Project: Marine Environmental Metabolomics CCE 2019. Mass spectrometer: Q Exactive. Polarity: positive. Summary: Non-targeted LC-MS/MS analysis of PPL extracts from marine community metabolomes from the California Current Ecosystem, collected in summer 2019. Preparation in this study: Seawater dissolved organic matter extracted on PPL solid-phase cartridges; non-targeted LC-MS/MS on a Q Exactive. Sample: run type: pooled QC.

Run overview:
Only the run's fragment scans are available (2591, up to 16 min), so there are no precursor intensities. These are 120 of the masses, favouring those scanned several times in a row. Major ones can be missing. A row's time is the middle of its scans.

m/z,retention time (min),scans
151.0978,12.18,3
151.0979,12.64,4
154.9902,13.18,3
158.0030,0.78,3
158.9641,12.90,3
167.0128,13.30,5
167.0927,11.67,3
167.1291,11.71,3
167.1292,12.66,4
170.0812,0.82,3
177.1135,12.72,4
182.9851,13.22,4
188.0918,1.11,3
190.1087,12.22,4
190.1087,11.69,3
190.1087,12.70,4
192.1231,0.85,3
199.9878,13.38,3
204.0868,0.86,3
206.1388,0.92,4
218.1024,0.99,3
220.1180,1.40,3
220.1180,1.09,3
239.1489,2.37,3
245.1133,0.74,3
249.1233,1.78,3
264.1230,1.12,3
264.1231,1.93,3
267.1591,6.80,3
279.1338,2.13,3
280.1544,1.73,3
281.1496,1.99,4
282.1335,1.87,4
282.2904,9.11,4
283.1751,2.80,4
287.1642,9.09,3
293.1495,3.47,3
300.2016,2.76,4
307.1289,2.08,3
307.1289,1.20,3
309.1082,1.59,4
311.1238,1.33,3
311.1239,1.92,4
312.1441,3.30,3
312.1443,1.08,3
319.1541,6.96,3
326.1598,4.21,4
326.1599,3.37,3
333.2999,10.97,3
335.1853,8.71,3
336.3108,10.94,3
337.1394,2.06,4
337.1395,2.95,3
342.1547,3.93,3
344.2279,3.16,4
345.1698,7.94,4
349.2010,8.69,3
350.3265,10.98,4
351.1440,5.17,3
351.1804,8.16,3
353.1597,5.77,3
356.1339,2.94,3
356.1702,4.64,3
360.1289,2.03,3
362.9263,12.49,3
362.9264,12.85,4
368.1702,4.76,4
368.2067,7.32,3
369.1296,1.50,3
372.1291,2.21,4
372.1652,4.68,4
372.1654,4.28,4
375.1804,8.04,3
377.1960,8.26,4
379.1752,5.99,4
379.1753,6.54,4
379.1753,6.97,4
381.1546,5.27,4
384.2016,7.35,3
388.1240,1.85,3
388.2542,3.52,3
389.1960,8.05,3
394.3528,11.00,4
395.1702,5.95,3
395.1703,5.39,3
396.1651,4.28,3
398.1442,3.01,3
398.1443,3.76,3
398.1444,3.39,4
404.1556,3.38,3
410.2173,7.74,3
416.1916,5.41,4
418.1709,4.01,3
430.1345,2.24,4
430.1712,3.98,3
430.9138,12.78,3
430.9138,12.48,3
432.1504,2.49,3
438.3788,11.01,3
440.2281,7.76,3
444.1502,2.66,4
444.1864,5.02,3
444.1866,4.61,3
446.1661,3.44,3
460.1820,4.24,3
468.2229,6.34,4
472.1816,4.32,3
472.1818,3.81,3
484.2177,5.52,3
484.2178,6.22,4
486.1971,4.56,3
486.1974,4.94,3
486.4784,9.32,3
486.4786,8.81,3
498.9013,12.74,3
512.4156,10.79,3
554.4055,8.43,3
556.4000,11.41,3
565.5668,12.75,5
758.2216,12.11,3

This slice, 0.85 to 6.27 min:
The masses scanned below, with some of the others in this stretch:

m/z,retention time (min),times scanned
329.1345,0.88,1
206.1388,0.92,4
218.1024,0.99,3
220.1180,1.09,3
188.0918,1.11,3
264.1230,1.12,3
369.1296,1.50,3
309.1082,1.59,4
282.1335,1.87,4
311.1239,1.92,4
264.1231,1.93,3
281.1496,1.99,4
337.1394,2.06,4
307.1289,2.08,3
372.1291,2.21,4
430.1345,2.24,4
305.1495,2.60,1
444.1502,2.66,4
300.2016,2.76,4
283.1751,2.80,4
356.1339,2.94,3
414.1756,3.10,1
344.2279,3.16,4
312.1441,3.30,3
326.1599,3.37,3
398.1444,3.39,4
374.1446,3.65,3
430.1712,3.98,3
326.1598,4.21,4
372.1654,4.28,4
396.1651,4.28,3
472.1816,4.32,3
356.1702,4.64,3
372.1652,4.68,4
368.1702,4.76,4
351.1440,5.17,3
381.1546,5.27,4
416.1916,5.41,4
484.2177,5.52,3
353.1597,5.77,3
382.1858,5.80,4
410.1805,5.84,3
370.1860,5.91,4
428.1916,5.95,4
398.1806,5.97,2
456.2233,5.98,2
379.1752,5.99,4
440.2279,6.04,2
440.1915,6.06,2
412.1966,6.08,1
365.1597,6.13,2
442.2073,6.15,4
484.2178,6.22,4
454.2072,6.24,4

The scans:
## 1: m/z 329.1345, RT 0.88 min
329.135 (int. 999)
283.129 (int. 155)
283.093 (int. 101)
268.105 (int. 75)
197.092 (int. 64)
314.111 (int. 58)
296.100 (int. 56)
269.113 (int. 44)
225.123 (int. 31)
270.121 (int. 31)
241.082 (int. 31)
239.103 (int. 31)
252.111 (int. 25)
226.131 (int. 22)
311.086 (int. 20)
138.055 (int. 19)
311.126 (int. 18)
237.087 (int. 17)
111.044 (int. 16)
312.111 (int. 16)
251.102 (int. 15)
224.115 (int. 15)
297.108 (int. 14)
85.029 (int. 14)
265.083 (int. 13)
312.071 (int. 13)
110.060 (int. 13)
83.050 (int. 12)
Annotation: C14H21N2O7+; most likely C14H20N2O7 as [M+H]+. No structure assigned.

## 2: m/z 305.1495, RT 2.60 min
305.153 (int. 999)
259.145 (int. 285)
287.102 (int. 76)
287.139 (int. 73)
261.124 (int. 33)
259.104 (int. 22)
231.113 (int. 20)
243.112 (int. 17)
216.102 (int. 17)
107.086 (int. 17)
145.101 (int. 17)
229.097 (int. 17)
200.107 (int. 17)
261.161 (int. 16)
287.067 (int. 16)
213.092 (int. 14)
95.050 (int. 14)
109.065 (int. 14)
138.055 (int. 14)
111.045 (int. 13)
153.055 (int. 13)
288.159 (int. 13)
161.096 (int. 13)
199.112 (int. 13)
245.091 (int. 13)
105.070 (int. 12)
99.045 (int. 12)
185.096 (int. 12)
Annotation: Neutral losses: CH2O2 to 259.145. Tentative formulas, best first: C16H21N2O4+ 0.92. If right, neutral C16H20N2O4, [M+H]+. Assuming C16H21N2O4+: fragment formulas: 261.161 C15H21N2O2+, 261.124 C14H17N2O3+, 259.145 C15H19N2O2+, 231.113 C13H15N2O2+, 229.097 C13H13N2O2+, 216.102 C13H14NO2+, 213.092 C14H13O2+, 200.107 C13H14NO+, 199.112 C14H15O+, 185.096 C13H13O+, 161.096 C11H13O+, 153.055 C8H9O3+, 138.055 C7H8NO2+, 111.045 C6H7O2+, 109.065 C7H9O+, 107.086 C8H11+, 105.070 C8H9+, 99.045 C5H7O2+, 95.050 C6H7O+.

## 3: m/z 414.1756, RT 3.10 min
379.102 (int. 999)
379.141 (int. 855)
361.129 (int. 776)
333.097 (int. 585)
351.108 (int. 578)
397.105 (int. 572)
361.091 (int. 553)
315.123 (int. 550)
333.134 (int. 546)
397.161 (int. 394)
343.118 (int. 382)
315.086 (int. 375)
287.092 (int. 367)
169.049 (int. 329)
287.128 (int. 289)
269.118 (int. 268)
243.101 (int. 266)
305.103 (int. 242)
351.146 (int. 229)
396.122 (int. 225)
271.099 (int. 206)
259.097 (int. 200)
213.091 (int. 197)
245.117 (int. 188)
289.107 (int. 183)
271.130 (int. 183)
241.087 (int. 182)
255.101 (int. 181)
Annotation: C19H28NO9+; most likely C19H24O9 as [M+NH4]+. No structure assigned. Confidence 0.95.
Fragment ions:
169.049 = C8H9O4+
269.118 = C17H17O3+
287.092 = C16H15O5+
287.128 = C17H19O4+
289.107 = C16H17O5+
305.103 = C16H17O6+
315.086 = C17H15O6+
315.123 = C18H19O5+
333.134 = C18H21O6+
343.118 = C19H19O6+
351.108 = C17H19O8+
351.146 = C18H23O7+ (loss of CH5NO2)
361.129 = C19H21O7+ (loss of 2 H2O + NH3)
379.141 = C19H23O8+ (loss of H2O + NH3)

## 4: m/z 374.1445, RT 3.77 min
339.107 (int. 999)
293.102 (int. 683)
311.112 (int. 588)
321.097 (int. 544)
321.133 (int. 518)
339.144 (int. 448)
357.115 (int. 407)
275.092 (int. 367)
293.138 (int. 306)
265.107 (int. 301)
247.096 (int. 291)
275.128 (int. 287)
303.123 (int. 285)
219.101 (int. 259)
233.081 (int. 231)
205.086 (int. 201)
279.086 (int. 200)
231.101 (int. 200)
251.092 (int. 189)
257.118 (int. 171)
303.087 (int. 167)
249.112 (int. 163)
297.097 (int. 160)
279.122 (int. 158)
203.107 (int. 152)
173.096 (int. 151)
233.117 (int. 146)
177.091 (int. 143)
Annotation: C16H24NO9+; most likely C16H20O9 as [M+NH4]+. No structure assigned.

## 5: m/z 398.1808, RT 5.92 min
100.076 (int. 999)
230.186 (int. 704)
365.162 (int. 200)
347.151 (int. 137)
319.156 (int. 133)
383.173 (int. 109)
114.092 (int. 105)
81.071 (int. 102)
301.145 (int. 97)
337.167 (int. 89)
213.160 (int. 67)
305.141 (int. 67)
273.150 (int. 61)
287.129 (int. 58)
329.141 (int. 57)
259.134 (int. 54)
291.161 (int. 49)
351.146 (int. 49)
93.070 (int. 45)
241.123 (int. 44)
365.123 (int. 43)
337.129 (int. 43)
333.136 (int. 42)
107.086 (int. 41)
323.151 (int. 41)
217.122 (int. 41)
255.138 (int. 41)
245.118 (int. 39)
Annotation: Composition C19H28NO8+; not identified further. A better scan would help confirm this. Confidence 0.92.
Fragment ions:
81.071 = C6H9+
93.070 = C7H9+
107.086 = C8H11+
217.122 = C14H17O2+ (loss of C5H11NO6)
241.123 = C16H17O2+
259.134 = C16H19O3+ (loss of C3H9NO5)
273.150 = C17H21O3+ (loss of C2H7NO5)
287.129 = C17H19O4+
291.161 = C17H23O4+ (loss of C2H5NO4)
301.145 = C18H21O4+
305.141 = C17H21O5+ (loss of C2H7NO3)
319.156 = C18H23O5+ (loss of CH5NO3)
323.151 = C17H23O6+ (loss of C2H5NO2)
337.129 = C17H21O7+ (loss of C2H7NO)
351.146 = C18H23O7+ (loss of CH5NO)

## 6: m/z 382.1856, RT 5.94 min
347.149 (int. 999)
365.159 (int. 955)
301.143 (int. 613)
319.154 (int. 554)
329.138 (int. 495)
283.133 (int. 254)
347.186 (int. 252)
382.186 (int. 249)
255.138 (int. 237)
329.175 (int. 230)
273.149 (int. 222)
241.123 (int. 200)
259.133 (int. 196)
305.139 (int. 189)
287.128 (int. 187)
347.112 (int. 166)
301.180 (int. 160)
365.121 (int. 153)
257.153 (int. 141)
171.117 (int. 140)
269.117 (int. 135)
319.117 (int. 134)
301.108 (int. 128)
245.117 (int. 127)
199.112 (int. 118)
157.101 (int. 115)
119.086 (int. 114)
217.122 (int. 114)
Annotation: C19H28NO7+; most likely C19H24O7 as [M+NH4]+. No structure assigned.

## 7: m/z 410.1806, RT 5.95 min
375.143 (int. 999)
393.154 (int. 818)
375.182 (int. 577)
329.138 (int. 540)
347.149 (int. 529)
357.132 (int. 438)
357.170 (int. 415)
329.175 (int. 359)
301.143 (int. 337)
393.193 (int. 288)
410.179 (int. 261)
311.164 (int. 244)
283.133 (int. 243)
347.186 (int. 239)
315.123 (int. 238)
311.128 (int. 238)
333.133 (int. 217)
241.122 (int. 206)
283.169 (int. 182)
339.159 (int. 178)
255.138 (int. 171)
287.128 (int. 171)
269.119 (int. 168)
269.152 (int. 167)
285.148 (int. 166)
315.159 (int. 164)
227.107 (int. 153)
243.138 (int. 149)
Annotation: C20H28NO8+; most likely C20H24O8 as [M+NH4]+. No structure assigned.

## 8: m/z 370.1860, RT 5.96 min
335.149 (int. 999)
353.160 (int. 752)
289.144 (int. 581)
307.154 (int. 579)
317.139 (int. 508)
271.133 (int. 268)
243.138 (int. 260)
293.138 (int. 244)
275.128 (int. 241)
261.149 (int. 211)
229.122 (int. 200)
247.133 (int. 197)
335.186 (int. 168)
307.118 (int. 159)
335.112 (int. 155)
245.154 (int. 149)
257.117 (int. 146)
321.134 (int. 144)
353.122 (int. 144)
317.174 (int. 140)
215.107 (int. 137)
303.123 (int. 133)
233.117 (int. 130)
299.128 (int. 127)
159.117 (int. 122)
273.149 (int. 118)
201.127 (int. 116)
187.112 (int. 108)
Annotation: C18H28NO7+; most likely C18H24O7 as [M+NH4]+. No structure assigned. Confidence 0.98.
Fragment ions:
159.117 = C12H15+
187.112 = C13H15O+ (loss of C5H13NO6)
229.122 = C15H17O2+
233.117 = C14H17O3+ (loss of C4H11NO4)
243.138 = C16H19O2+
245.154 = C16H21O2+ (loss of C2H7NO5)
247.133 = C15H19O3+ (loss of C3H9NO4)
257.117 = C16H17O3+
261.149 = C16H21O3+ (loss of C2H7NO4)
271.133 = C17H19O3+
273.149 = C17H21O3+
275.128 = C16H19O4+
289.144 = C17H21O4+
299.128 = C18H19O4+
303.123 = C17H19O5+
307.118 = C16H19O6+
307.154 = C17H23O5+ (loss of CH5NO2)
317.139 = C18H21O5+ (loss of 2 H2O + NH3)
321.134 = C17H21O6+
353.160 = C18H25O7+ (loss of NH3)

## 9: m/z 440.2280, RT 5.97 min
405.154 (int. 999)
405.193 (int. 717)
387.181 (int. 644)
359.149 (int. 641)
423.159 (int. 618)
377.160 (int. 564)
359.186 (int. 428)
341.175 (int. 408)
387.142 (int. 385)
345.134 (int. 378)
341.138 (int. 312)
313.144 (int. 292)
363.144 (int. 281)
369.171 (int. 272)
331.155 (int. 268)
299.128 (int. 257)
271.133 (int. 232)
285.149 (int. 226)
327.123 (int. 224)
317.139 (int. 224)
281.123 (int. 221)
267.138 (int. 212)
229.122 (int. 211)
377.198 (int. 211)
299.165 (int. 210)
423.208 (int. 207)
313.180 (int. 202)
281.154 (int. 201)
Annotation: C22H34NO8+; most likely C22H30O8 as [M+NH4]+. No structure assigned. Confidence 0.93.
Fragment ions:
281.154 = C19H21O2+
299.165 = C19H23O3+
313.144 = C19H21O4+
313.180 = C20H25O3+
327.123 = C19H19O5+
331.155 = C19H23O5+
341.138 = C20H21O5+
341.175 = C21H25O4+
345.134 = C19H21O6+
359.186 = C21H27O5+
369.171 = C22H25O5+
377.160 = C20H25O7+
377.198 = C21H29O6+ (loss of CH5NO2)
387.181 = C22H27O6+ (loss of 2 H2O + NH3)
405.193 = C22H29O7+ (loss of H2O + NH3)

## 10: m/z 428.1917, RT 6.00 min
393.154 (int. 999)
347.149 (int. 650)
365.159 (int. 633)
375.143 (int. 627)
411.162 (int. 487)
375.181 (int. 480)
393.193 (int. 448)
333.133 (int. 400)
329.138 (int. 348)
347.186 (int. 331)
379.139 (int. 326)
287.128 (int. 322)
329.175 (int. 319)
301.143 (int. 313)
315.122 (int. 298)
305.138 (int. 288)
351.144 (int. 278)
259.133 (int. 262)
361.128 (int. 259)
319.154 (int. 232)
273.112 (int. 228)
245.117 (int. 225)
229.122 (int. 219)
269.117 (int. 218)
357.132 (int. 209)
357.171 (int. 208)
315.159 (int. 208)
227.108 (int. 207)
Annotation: C20H30NO9+; most likely C20H26O9 as [M+NH4]+. No structure assigned.

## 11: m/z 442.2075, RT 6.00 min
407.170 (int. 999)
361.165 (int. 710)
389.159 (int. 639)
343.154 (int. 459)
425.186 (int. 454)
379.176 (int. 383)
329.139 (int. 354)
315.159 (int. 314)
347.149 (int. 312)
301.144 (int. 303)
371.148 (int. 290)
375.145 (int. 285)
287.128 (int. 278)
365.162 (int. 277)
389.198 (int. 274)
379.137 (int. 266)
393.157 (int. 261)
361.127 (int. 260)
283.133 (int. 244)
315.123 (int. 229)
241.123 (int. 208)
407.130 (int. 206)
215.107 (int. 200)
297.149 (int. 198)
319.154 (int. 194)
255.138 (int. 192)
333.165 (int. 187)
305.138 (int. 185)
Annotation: C21H32NO9+; most likely C21H28O9 as [M+NH4]+. No structure assigned.

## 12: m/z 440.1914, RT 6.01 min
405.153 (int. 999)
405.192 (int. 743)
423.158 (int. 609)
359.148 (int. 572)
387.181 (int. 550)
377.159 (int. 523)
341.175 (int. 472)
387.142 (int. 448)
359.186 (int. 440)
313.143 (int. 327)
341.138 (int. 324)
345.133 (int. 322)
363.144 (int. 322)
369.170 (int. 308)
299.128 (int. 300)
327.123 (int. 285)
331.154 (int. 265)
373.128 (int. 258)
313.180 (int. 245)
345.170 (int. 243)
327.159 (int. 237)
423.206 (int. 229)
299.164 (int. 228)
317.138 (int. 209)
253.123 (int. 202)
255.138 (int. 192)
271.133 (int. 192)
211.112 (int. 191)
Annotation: Composition C21H30NO9+; not identified further. A better scan would help confirm this.

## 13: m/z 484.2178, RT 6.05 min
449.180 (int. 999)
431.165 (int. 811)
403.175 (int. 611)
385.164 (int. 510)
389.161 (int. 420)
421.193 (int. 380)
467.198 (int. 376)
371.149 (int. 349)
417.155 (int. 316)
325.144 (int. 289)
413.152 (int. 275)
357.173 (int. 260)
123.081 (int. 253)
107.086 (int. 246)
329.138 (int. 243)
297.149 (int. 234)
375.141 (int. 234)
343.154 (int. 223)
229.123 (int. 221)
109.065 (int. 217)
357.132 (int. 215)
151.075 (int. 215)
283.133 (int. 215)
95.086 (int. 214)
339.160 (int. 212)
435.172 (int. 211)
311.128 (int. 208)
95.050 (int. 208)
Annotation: Composition C23H34NO10+; not identified further. Confidence 0.95.
Fragment ions:
95.050 = C6H7O+
95.086 = C7H11+
107.086 = C8H11+
109.065 = C7H9O+
123.081 = C8H11O+
151.075 = C9H11O2+
229.123 = C15H17O2+
325.144 = C20H21O4+
339.160 = C21H23O4+
343.154 = C20H23O5+
371.149 = C21H23O6+
389.161 = C21H25O7+
403.175 = C22H27O7+
417.155 = C22H25O8+

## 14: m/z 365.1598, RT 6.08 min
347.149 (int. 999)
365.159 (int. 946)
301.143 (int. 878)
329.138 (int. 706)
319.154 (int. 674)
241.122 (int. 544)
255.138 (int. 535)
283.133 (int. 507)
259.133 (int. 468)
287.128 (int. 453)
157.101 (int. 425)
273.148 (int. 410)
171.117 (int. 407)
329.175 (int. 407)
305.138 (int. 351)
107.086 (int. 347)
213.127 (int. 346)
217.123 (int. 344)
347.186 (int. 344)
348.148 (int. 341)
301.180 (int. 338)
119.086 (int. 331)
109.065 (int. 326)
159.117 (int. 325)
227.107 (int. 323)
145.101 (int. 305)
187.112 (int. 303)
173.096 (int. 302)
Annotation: C19H25O7+; most likely C19H24O7 as [M+H]+. No structure assigned. Confidence 0.90.
Fragment ions:
107.086 = C8H11+
109.065 = C7H9O+
119.086 = C9H11+
157.101 = C12H13+
159.117 = C12H15+
171.117 = C13H15+ (loss of C6H10O7)
173.096 = C12H13O+ (loss of C7H12O6)
187.112 = C13H15O+ (loss of C6H10O6)
213.127 = C15H17O+ (loss of C4H8O6)
217.123 = C14H17O2+ (loss of C5H8O5)
227.107 = C15H15O2+ (loss of C4H10O5)
241.122 = C16H17O2+ (loss of C3H8O5)
255.138 = C17H19O2+ (loss of C2H6O5)
287.128 = C17H19O4+ (loss of C2H6O3)
365.159 = precursor

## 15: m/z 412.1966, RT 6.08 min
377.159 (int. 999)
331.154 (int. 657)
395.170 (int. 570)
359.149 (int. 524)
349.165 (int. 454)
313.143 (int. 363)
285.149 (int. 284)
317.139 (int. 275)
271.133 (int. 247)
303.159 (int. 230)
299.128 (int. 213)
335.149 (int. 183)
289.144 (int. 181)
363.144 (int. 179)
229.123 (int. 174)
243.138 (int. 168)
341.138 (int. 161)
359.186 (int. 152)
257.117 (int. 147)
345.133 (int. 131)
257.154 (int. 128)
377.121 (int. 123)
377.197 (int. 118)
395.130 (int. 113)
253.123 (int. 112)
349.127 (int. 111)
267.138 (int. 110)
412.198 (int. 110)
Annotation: C20H30NO8+; most likely C20H26O8 as [M+NH4]+. No structure assigned. Confidence 0.95.
Fragment ions:
229.123 = C15H17O2+ (loss of C5H13NO6)
253.123 = C17H17O2+
257.154 = C17H21O2+ (loss of C3H9NO6)
267.138 = C18H19O2+
271.133 = C17H19O3+
285.149 = C18H21O3+
289.144 = C17H21O4+ (loss of C3H9NO4)
299.128 = C18H19O4+
303.159 = C18H23O4+ (loss of C2H7NO4)
317.139 = C18H21O5+
335.149 = C18H23O6+ (loss of C2H7NO2)
345.133 = C19H21O6+
349.165 = C19H25O6+ (loss of CH5NO2)
363.144 = C19H23O7+
395.170 = C20H27O8+ (loss of NH3)
412.198 = precursor

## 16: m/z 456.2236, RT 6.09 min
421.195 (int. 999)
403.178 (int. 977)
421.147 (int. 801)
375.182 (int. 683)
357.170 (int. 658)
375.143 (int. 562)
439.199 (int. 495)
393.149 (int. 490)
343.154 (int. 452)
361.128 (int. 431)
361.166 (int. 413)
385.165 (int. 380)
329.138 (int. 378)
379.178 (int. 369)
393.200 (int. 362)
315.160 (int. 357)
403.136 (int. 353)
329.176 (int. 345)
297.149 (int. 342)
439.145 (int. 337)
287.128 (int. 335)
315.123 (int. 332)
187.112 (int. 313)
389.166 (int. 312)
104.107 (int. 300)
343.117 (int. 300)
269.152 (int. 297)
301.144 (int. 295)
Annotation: Composition C22H34NO9+; not identified further.

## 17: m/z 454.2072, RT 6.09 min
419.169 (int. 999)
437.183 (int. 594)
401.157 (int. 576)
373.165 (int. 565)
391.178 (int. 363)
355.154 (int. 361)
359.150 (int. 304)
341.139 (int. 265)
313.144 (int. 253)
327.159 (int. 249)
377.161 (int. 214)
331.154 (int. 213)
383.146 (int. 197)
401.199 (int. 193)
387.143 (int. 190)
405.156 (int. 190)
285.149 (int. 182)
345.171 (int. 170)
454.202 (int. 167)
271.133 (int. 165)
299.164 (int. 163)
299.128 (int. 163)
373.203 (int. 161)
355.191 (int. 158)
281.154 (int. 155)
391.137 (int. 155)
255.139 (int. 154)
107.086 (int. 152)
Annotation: C22H32NO9+; most likely C22H28O9 as [M+NH4]+. No structure assigned. Confidence 0.94. Likely class: Prenol lipids.
Fragment ions:
107.086 = C8H11+
255.139 = C17H19O2+ (loss of C5H13NO7)
271.133 = C17H19O3+ (loss of C5H13NO6)
281.154 = C19H21O2+
285.149 = C18H21O3+ (loss of C4H11NO6)
299.164 = C19H23O3+ (loss of C3H9NO6)
313.144 = C19H21O4+
327.159 = C20H23O4+
331.154 = C19H23O5+ (loss of C3H9NO4)
341.139 = C20H21O5+
345.171 = C20H25O5+ (loss of C2H7NO4)
355.154 = C21H23O5+
359.150 = C20H23O6+
377.161 = C20H25O7+ (loss of C2H7NO2)
405.156 = C21H25O8+
437.183 = C22H29O9+ (loss of NH3)

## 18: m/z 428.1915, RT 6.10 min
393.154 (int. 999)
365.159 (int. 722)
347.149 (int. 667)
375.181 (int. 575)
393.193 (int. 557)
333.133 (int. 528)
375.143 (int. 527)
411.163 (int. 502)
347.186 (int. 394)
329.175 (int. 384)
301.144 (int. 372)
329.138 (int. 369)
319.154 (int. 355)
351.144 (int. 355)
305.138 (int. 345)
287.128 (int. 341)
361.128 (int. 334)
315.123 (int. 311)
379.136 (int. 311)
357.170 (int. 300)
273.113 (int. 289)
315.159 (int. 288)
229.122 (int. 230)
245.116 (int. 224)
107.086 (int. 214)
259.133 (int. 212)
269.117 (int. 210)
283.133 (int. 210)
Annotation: C20H30NO9+; most likely C20H26O9 as [M+NH4]+. No structure assigned.

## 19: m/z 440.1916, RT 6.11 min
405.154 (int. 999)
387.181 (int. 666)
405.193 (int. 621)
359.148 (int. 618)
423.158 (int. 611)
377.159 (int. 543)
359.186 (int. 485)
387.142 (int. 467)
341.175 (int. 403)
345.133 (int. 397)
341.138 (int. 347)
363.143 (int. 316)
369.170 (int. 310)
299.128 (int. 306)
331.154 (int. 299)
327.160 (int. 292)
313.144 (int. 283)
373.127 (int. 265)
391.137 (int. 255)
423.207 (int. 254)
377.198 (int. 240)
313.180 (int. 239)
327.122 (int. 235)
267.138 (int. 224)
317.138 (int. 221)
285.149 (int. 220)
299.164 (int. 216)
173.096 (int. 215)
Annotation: Composition C21H30NO9+; not identified further. A better scan would help confirm this.

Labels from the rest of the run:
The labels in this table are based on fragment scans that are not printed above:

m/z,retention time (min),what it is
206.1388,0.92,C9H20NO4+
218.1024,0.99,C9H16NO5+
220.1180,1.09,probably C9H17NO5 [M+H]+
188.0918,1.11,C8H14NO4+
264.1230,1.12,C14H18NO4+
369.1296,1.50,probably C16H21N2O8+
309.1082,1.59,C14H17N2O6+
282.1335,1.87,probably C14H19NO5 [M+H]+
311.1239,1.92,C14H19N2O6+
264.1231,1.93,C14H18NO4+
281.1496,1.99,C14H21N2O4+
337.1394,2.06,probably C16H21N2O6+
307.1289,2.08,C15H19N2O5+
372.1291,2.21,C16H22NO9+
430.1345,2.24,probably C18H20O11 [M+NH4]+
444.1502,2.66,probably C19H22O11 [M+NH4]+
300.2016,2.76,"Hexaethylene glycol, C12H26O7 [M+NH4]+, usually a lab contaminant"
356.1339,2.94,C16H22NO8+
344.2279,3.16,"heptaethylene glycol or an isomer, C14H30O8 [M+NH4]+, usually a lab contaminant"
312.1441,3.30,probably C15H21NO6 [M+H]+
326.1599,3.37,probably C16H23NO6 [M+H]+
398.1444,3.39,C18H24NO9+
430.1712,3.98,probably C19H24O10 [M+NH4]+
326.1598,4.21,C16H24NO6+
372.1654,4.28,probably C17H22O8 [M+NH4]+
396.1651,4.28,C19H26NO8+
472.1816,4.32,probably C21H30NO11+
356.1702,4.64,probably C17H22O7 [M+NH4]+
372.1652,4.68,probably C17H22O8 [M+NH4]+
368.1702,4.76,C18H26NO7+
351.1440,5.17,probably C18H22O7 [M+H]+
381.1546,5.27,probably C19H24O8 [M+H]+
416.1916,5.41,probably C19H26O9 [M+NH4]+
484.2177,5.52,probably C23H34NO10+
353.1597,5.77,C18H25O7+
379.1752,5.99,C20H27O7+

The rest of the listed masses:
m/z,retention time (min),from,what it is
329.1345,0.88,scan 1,probably C14H20N2O7 [M+H]+
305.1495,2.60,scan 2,unknown
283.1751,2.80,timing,"probably [M+H]+ of the molecule that gives 300.2016 (Hexaethylene glycol), usually a lab contaminant"
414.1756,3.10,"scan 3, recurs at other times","probably C19H24O9 [M+NH4]+ (perhaps background, or a peak's tail)"
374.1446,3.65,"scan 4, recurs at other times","probably C16H20O9 [M+NH4]+ (perhaps background, or a peak's tail)"
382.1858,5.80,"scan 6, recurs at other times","probably C19H24O7 [M+NH4]+ (perhaps background, or a peak's tail)"
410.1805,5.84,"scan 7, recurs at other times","probably C20H24O8 [M+NH4]+ (perhaps background, or a peak's tail)"
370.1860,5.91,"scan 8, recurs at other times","probably C18H24O7 [M+NH4]+ (perhaps background, or a peak's tail)"
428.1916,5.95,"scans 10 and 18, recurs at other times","probably C20H26O9 [M+NH4]+ (perhaps background, or a peak's tail)"
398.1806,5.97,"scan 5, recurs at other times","probably C19H28NO8+ (perhaps background, or a peak's tail)"
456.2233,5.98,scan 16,probably C22H34NO9+
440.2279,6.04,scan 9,probably C22H30O8 [M+NH4]+
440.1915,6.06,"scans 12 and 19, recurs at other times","probably C21H30NO9+ (perhaps background, or a peak's tail)"
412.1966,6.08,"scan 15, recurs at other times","probably C20H26O8 [M+NH4]+ (perhaps background, or a peak's tail)"
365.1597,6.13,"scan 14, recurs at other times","probably C19H24O7 [M+H]+ (perhaps background, or a peak's tail)"
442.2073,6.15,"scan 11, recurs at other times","probably C21H28O9 [M+NH4]+ (perhaps background, or a peak's tail)"
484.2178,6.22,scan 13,C23H34NO10+
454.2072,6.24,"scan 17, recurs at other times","probably C22H28O9 [M+NH4]+ (perhaps background, or a peak's tail)"

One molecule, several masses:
- At 2.76 min, 2 masses probably come from one molecule, Hexaethylene glycol (C12H26O7), usually a lab contaminant: 300.2016 [M+NH4]+ and 283.1751 [M+H]+.